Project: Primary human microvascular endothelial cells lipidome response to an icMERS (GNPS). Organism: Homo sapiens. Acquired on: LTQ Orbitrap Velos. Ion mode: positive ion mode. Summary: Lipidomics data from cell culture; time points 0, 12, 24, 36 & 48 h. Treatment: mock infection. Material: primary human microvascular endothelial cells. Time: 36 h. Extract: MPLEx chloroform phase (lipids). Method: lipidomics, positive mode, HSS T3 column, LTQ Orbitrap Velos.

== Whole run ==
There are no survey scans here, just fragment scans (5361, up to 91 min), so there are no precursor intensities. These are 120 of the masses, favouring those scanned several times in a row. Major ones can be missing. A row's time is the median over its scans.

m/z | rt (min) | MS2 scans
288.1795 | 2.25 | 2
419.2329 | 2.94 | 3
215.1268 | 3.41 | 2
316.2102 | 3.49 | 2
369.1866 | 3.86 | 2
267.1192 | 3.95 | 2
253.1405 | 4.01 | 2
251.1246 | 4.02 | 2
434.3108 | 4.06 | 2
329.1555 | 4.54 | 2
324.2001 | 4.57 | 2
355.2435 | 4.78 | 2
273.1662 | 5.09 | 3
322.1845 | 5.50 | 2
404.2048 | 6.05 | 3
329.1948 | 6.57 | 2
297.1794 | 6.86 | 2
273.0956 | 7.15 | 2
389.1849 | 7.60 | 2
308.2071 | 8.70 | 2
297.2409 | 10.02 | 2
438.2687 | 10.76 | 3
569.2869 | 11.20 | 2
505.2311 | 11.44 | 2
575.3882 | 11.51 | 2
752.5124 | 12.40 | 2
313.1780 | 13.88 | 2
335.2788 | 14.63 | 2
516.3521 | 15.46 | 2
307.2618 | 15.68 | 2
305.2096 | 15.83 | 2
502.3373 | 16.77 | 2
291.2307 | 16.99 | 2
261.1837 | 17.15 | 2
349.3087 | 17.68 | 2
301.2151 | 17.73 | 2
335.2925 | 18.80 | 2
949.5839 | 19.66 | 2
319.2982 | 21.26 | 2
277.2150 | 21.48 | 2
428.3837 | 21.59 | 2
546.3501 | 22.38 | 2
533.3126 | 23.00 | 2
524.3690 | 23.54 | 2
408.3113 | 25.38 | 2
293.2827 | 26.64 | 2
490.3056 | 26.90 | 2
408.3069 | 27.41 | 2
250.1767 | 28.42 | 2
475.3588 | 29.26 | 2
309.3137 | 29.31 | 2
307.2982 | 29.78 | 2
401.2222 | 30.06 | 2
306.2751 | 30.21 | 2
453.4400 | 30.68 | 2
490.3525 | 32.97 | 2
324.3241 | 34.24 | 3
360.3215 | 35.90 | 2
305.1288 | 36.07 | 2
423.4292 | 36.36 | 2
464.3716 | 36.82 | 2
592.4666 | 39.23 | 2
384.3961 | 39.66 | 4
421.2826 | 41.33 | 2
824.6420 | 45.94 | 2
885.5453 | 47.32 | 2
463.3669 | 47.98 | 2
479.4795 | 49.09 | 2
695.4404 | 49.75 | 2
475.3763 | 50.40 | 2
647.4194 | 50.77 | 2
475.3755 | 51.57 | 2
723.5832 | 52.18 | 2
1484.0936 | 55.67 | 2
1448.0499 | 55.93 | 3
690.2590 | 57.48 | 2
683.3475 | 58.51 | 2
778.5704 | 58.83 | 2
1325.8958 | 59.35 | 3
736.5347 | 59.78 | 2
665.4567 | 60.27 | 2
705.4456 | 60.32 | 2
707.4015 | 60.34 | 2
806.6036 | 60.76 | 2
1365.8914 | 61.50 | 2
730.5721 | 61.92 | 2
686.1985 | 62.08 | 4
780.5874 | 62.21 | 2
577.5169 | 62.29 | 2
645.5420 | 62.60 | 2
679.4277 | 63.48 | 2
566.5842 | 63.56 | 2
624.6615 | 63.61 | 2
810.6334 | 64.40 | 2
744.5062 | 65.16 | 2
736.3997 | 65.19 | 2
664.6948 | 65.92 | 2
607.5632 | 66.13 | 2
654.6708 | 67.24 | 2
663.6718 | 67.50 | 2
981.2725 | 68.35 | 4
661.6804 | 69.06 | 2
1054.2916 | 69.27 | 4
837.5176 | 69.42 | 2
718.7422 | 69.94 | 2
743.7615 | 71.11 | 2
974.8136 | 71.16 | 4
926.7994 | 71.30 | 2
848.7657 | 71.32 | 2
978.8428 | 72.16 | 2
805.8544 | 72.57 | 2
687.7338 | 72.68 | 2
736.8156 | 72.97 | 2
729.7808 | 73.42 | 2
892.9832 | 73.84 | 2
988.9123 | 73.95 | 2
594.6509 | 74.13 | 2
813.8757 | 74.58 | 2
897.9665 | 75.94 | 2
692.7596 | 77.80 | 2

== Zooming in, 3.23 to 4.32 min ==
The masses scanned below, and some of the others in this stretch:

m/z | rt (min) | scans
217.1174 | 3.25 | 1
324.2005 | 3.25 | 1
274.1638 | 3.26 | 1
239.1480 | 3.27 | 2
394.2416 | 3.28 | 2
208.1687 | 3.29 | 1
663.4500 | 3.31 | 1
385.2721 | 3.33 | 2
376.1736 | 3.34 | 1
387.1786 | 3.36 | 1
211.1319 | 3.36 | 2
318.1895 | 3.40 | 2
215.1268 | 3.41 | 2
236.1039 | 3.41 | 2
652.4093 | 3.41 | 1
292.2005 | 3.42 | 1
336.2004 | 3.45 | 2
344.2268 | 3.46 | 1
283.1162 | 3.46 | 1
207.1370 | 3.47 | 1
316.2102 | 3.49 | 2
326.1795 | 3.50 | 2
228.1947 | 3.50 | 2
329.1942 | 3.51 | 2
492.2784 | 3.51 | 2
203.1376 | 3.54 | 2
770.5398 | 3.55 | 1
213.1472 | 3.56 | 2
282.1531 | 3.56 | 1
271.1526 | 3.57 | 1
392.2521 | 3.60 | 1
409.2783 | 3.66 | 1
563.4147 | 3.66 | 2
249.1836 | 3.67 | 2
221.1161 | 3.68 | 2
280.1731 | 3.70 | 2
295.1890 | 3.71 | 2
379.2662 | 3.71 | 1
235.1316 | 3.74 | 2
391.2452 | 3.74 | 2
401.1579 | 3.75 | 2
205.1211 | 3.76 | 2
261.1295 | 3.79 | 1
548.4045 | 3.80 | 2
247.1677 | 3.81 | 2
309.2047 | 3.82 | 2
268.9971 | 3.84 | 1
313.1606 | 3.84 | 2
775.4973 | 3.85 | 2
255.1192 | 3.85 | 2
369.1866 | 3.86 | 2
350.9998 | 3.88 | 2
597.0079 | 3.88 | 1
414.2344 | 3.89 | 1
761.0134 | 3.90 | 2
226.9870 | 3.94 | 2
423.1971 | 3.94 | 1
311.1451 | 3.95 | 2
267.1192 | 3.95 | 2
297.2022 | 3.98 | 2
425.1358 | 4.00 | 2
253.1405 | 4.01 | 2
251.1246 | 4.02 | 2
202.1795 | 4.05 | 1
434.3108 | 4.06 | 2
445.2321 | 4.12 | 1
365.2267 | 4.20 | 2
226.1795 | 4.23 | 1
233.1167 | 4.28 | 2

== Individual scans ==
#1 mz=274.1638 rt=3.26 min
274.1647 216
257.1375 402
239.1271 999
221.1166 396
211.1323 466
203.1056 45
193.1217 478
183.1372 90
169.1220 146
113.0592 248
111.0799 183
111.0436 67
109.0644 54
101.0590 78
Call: C13H24NO5+; most likely C13H20O5 as [M+NH4]+. No structure assigned. Confidence 0.98.
Chance of each structure for C13H20O5 [M+NH4]+: 0.23 CC1CC(C)(C2OC(=O)C(C)C(O)C2C)OC1=O | 0.08 CC(=O)C1(C)CC2(O)CC(C)(C(C)=O)OC2(C)O1 | 0.69 other
Peak assignments: 274.1647 = precursor | 257.1375 = C13H21O5+ loss of NH3 | 239.1271 = C13H19O4+ loss of H2O + NH3 | 221.1166 = C13H17O3+ loss of 2 H2O + NH3 | 211.1323 = C12H19O3+ loss of CH5NO2 | 203.1056 = C13H15O2+ | 193.1217 = C12H17O2+ | 183.1372 = C11H19O2+ loss of C2H5NO3 | 169.1220 = C10H17O2+ | 113.0592 = C6H9O2+ | 111.0799 = C7H11O+ | 111.0436 = C6H7O2+ | 109.0644 = C7H9O+ | 101.0590 = C5H9O2+

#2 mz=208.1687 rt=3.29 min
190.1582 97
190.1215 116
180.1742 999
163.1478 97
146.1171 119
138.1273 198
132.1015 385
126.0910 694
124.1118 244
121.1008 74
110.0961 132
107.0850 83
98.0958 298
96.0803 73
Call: The ion is C13H22NO+. Confidence 0.95.
Peak assignments: 190.1582 = C13H20N+ loss of H2O | 180.1742 = C12H22N+ loss of CO | 163.1478 = C12H19+ loss of CH3NO | 138.1273 = C9H16N+ loss of C4H6O | 126.0910 = C7H12NO+ loss of C6H10 | 124.1118 = C8H14N+ loss of C5H8O | 121.1008 = C9H13+ loss of C4H9NO | 110.0961 = C7H12N+ loss of C6H10O | 107.0850 = C8H11+ | 98.0958 = C6H12N+ | 96.0803 = C6H10N+

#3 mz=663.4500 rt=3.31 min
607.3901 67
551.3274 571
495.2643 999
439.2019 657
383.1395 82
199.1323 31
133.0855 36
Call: [M+H]+ of Tris(2,4-di-tert-butylphenyl)phosphate (C42H63O4P); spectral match. CC(C)(C)c1ccc(OP(=O)(Oc2ccc(C(C)(C)C)cc2C(C)(C)C)Oc2ccc(C(C)(C)C)cc2C(C)(C)C)c(C(C)(C)C)c1.
Peak assignments: 607.3901 = C38H56O4P+ loss of C4H8 | 551.3274 = C34H48O4P+ | 495.2643 = C30H40O4P+ | 439.2019 = C26H32O4P+ | 383.1395 = C22H24O4P+

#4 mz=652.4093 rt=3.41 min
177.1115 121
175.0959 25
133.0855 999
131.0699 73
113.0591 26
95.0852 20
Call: [M+NH4]+ of C28H58O15; best candidate, uncertain: HO-PEG14-OH, OCCOCCOCCOCCOCCOCCOCCOCCOCCOCCOCCOCCOCCOCCO. Confidence 0.54.
Chance of each structure for C28H58O15 [M+NH4]+: 0.54 HO-PEG14-OH, OCCOCCOCCOCCOCCOCCOCCOCCOCCOCCOCCOCCOCCOCCO | 0.46 other
Peak assignments: 177.1115 = C8H17O4+ | 133.0855 = C6H13O3+ | 131.0699 = C6H11O3+

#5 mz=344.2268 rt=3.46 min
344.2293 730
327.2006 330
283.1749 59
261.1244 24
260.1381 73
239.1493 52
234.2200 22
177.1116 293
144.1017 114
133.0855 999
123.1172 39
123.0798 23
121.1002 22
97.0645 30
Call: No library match. Formula: undetermined. Mass differences fit NH3 to 327.2006. Fragments with one fitting formula: 144.1017 C7H14NO2+, 133.0855 C6H13O3+. Possible markers: 133.0855 (polyethylene glycol unit).

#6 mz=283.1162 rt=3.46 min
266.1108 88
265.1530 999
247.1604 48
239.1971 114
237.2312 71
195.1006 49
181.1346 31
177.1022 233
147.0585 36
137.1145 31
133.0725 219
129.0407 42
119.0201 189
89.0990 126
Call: Best ion formula, uncertain: C14H19O6+. This scan alone may not settle the call. Some main peaks are unassigned, so the spectrum may be mixed.

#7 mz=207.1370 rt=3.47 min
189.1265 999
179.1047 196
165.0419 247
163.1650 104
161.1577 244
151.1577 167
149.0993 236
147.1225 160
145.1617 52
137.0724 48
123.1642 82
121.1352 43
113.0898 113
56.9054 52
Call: The ion is C13H19O2+. Some main peaks are unassigned, so the spectrum may be mixed.

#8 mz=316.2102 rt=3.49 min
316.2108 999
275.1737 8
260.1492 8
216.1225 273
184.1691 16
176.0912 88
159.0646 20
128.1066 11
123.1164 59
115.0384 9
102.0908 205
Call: Tentatively COC(=O)CCC(=O)OCCN1C(C)(C)CC(O)CC1(C)C or a related isomer (C16H29NO5, [M+H]+). Confidence 0.52.
Chance of each structure for C16H29NO5 [M+H]+: 0.37 COC(=O)CCC(=O)OCCN1C(C)(C)CC(O)CC1(C)C | 0.07 C=C(CC(=O)OC)OOCCN1C(C)(C)CC(O)CC1(C)C | 0.05 COC(=O)CCC(=O)OCCN1C(C)(C)CCC(O)C1(C)C | 0.51 other
Peak assignments: 316.2108 = precursor | 216.1225 = C10H18NO4+ | 184.1691 = C11H22NO+ | 176.0912 = C7H14NO4+ | 159.0646 = C7H11O4+ | 128.1066 = C7H14NO+ | 123.1164 = C9H15+ | 102.0908 = C5H12NO+

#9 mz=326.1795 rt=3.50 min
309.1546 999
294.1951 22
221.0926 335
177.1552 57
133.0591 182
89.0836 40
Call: [M+NH4]+ of C13H24O8; best candidate, uncertain: 1,3,6,9,12,15,18-heptaoxacycloicosan-2-one, O=C1OCCOCCOCCOCCOCCOCCO1. This scan alone may not settle the call. Confidence 0.64.
Chance of each structure for C13H24O8 [M+NH4]+: 0.64 1,3,6,9,12,15,18-heptaoxacycloicosan-2-one, O=C1OCCOCCOCCOCCOCCOCCO1 | 0.05 1,4,7,10,13,16-hexaoxacyclooctadecane-2-carboxylic acid, O=C(O)C1COCCOCCOCCOCCOCCO1 | 0.31 other
Peak assignments: 309.1546 = C13H25O8+ loss of NH3

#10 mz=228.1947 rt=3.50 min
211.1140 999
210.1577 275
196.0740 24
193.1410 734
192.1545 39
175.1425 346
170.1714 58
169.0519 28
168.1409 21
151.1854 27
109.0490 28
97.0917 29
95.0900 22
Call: Best ion formula, uncertain: C13H26NO2+. Some main peaks are unassigned, so the spectrum may be mixed.

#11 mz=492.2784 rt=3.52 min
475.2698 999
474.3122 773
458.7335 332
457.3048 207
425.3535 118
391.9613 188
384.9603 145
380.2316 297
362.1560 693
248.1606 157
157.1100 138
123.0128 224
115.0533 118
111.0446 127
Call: The ion is C23H42NO10+. This scan alone may not settle the call. Some main peaks are unassigned, so the spectrum may be mixed.

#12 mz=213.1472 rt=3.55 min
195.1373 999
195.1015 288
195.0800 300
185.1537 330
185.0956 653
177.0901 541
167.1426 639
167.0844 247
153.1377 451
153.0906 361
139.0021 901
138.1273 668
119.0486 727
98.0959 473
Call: Best ion formula, uncertain: C12H21O3+. This scan alone may not settle the call.

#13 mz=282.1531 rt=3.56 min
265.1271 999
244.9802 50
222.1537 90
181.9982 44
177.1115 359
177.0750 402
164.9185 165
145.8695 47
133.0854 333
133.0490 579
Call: [M+NH4]+ of C11H20O7; best candidate, uncertain: 1,3,6,9,12,15-hexaoxacycloheptadecan-2-one, O=C1OCCOCCOCCOCCOCCO1. Confidence 0.69. Likely class: Organic carbonic acids and derivatives.
Chance of each structure for C11H20O7 [M+NH4]+: 0.69 1,3,6,9,12,15-hexaoxacycloheptadecan-2-one, O=C1OCCOCCOCCOCCOCCO1 | 0.03 1,3,6,9,12,15-hexaoxacycloheptadecan-4-one, O=C1COCCOCCOCCOCCOCO1 | 0.28 other
Peak assignments: 265.1271 = C11H21O7+ loss of NH3 | 177.1115 = C8H17O4+ | 177.0750 = C7H13O5+ | 133.0854 = C6H13O3+ | 133.0490 = C5H9O4+

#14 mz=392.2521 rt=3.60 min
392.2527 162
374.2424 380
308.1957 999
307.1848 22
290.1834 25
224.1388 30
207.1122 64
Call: C21H34N3O4+; most likely C21H33N3O4 as [M+H]+. No structure assigned. Confidence 0.99.
Chance of each structure for C21H33N3O4 [M+H]+: 0.04 CC(C)(C)C(=O)Nc1cc(NC(=O)C(C)(C)C)c(O)c(NC(=O)C(C)(C)C)c1 (in silico) | 0.04 CC(C)CC(=O)Nc1cc(NC(=O)CC(C)C)c(O)c(NC(=O)CC(C)C)c1 (in silico) | 0.03 CCCCC(=O)Nc1cc(NC(=O)CCCC)c(O)c(NC(=O)CCCC)c1 (in silico) | 0.89 other
Peak assignments: 392.2527 = precursor | 374.2424 = C21H32N3O3+ loss of H2O | 308.1957 = C16H26N3O3+ loss of C5H8O | 207.1122 = C11H15N2O2+

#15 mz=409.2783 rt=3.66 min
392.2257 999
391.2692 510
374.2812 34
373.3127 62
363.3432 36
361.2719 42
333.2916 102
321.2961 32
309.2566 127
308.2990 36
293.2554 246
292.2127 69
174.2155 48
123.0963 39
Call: Best ion formula, uncertain: C21H37N4O4+. Another ion of the same compound would help confirm this. Some main peaks are unassigned, so the spectrum may be mixed.

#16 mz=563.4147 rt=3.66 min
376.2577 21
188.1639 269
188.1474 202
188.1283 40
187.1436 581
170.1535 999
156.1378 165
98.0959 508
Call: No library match. Ranked ion formulas (unconfirmed): C31H55N4O5+ 0.15. Fragments with one fitting formula: 170.1535 C10H20NO+, 156.1378 C9H18NO+, 98.0959 C6H12N+.

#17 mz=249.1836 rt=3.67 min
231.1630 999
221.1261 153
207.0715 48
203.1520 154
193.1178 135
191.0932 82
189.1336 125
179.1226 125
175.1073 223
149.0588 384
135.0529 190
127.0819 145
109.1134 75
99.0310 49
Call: Best ion formula, uncertain: C16H25O2+. This scan alone may not settle the call. Some main peaks are unassigned, so the spectrum may be mixed.

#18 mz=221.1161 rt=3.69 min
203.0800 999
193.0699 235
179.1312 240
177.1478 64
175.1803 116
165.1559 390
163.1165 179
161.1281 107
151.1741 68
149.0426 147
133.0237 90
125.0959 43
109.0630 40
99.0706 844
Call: The ion is C13H17O3+. This scan alone may not settle the call. Some main peaks are unassigned, so the spectrum may be mixed.

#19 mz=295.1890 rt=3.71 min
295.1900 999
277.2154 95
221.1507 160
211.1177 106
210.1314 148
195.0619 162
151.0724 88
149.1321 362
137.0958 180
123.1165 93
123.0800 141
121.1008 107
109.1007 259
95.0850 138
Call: The ion is C17H27O4+. Confidence 0.98.
Peak assignments: 295.1900 = precursor | 149.1321 = C11H17+ | 137.0958 = C9H13O+ | 123.1165 = C9H15+ | 123.0800 = C8H11O+ | 121.1008 = C9H13+ | 109.1007 = C8H13+ | 95.0850 = C7H11+

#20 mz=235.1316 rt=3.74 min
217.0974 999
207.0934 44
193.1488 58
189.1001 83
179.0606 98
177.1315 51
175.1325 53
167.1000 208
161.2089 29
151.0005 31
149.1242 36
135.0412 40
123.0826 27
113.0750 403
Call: The ion is C14H19O3+. This scan alone may not settle the call. Some main peaks are unassigned, so the spectrum may be mixed.

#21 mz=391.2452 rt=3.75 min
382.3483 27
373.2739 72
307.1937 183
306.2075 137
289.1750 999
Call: Best ion formula, uncertain: C23H35O5+. Some main peaks are unassigned, so the spectrum may be mixed.

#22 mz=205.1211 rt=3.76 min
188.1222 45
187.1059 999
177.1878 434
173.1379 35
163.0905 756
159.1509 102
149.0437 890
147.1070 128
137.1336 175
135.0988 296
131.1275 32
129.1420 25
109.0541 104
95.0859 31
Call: The ion is C13H17O2+. This scan alone may not settle the call. Some main peaks are unassigned, so the spectrum may be mixed.

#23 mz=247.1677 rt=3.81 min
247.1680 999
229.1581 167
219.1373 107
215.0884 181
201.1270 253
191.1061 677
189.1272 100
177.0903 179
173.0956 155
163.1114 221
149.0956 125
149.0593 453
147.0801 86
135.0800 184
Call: The ion is C16H23O2+. Confidence 1.00.
Peak assignments: 247.1680 = precursor | 229.1581 = C16H21O+ loss of H2O | 219.1373 = C14H19O2+ loss of C2H4 | 201.1270 = C14H17O+ loss of C2H6O | 191.1061 = C12H15O2+ loss of C4H8 | 189.1272 = C13H17O+ loss of C3H6O | 177.0903 = C11H13O2+ loss of C5H10 | 173.0956 = C12H13O+ loss of C4H10O | 163.1114 = C11H15O+ loss of C5H8O | 149.0956 = C10H13O+ loss of C6H10O | 149.0593 = C9H9O2+ loss of C7H14 | 147.0801 = C10H11O+ | 135.0800 = C9H11O+

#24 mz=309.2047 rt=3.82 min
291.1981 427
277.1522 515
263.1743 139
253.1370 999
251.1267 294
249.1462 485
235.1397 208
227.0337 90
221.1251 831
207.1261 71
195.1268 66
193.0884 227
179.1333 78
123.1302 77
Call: The ion is C18H29O4+. This scan alone may not settle the call. Some main peaks are unassigned, so the spectrum may be mixed.

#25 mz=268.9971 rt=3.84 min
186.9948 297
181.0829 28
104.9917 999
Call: Reads as salt cluster ion (C6H9O6Na4+). This scan alone may not settle the call. Confidence 0.95.

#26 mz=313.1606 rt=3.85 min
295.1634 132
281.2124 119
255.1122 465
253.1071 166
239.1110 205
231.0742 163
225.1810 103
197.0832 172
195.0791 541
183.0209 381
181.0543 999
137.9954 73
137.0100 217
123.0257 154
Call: Best ion formula, uncertain: C14H26NaO6+. This scan alone may not settle the call. Some main peaks are unassigned, so the spectrum may be mixed.

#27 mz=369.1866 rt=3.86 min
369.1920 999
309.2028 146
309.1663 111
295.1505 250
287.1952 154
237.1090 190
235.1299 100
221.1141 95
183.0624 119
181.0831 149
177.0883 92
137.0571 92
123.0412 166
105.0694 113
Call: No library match. Ranked ion formulas (unconfirmed): C17H30NaO7+ 0.22. Mass differences fit C2H4O2 to 309.1663. Fragments with one fitting formula: 105.0694 C8H9+.

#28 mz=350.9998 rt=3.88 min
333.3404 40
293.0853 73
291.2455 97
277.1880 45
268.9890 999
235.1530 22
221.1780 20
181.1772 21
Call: Reads as salt cluster ion (C8H12O8Na5+). This scan alone may not settle the call. Confidence 0.95.

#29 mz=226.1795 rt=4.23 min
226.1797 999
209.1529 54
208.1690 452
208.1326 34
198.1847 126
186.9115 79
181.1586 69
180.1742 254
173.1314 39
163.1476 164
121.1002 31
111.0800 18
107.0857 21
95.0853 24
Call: The ion is C13H24NO2+. Confidence 0.99.
Peak assignments: 226.1797 = precursor | 209.1529 = C13H21O2+ loss of NH3 | 208.1690 = C13H22NO+ loss of H2O | 198.1847 = C12H24NO+ loss of CO | 181.1586 = C12H21O+ loss of CH3NO | 180.1742 = C12H22N+ loss of CH2O2 | 173.1314 = C13H17+ loss of 2 H2O + NH3 | 163.1476 = C12H19+ loss of CH5NO2 | 121.1002 = C9H13+ | 111.0800 = C7H11O+ | 107.0857 = C8H11+ | 95.0853 = C7H11+

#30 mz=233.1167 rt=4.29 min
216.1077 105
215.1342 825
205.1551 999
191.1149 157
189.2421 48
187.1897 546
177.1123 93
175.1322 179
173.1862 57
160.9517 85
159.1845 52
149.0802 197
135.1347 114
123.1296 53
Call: The ion is C14H17O3+. This scan alone may not settle the call. Some main peaks are unassigned, so the spectrum may be mixed.

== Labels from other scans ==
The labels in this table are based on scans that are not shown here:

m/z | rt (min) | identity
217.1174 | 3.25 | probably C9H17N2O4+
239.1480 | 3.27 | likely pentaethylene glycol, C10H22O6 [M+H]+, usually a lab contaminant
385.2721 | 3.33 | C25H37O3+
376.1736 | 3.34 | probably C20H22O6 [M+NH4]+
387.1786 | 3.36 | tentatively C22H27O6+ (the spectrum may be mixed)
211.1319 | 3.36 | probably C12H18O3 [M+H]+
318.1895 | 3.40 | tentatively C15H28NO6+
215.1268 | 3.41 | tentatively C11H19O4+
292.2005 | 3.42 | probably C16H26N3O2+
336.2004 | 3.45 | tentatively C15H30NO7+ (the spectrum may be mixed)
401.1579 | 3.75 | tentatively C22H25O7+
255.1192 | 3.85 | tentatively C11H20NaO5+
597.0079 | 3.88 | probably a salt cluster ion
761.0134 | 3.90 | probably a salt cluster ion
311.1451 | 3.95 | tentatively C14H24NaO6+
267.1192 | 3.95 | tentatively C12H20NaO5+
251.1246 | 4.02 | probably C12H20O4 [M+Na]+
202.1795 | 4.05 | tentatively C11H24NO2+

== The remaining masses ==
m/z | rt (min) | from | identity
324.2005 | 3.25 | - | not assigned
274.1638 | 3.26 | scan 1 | probably C13H20O5 [M+NH4]+
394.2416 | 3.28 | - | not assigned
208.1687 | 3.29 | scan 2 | C13H22NO+
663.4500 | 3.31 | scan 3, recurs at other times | putatively Tris(2,4-di-tert-butylphenyl)phosphate, C42H63O4P [M+H]+, usually a lab contaminant (perhaps background, or a peak's tail)
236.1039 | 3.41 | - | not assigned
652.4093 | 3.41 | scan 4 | tentatively HO-PEG14-OH, C28H58O15 [M+NH4]+, usually a lab contaminant
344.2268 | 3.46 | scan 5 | not assigned
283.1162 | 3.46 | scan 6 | tentatively C14H19O6+ (the spectrum may be mixed)
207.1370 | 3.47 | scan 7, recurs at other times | probably C13H19O2+ (the spectrum may be mixed) (perhaps background, or a peak's tail)
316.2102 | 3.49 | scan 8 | tentatively COC(=O)CCC(=O)OCCN1C(C)(C)CC(O)CC1(C)C or an isomer, C16H29NO5 [M+H]+, usually a lab contaminant
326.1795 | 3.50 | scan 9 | tentatively 1,3,6,9,12,15,18-heptaoxacycloicosan-2-one, C13H24O8 [M+NH4]+, usually a lab contaminant
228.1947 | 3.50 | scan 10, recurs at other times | tentatively C13H26NO2+ (the spectrum may be mixed) (perhaps background, or a peak's tail)
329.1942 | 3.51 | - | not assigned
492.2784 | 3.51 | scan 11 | probably C23H42NO10+ (the spectrum may be mixed)
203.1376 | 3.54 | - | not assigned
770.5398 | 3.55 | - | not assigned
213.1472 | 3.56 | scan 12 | tentatively C12H21O3+
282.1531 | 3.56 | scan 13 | tentatively 1,3,6,9,12,15-hexaoxacycloheptadecan-2-one, C11H20O7 [M+NH4]+, usually a lab contaminant
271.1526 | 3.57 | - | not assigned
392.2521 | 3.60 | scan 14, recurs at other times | probably C21H33N3O4 [M+H]+ (perhaps background, or a peak's tail)
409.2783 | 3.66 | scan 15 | tentatively C21H37N4O4+ (the spectrum may be mixed)
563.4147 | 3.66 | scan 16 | not assigned
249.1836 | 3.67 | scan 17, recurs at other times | tentatively C16H25O2+ (the spectrum may be mixed) (perhaps background, or a peak's tail)
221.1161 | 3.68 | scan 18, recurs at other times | probably C13H17O3+ (the spectrum may be mixed) (perhaps background, or a peak's tail)
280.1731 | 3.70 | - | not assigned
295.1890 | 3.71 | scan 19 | C17H27O4+
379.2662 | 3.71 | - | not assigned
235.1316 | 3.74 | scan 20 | probably C14H19O3+ (the spectrum may be mixed)
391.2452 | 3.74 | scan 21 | tentatively C23H35O5+ (the spectrum may be mixed)
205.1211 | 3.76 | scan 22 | probably C13H17O2+ (the spectrum may be mixed)
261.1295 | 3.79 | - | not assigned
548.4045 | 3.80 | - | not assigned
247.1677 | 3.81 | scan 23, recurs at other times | C16H23O2+ (perhaps background, or a peak's tail)
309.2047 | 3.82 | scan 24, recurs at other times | probably C18H29O4+ (the spectrum may be mixed) (perhaps background, or a peak's tail)
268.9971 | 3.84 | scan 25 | probably a salt cluster ion
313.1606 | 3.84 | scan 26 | tentatively C14H26NaO6+ (the spectrum may be mixed)
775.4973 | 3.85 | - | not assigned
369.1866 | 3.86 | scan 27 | not assigned
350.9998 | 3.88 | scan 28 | probably a salt cluster ion
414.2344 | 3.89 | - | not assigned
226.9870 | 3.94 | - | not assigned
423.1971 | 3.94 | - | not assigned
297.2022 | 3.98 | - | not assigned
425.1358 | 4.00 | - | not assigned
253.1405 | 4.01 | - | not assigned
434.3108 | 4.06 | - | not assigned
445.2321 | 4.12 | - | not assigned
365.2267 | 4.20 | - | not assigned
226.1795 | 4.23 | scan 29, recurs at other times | C13H24NO2+ (perhaps background, or a peak's tail)
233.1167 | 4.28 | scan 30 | probably C14H17O3+ (the spectrum may be mixed)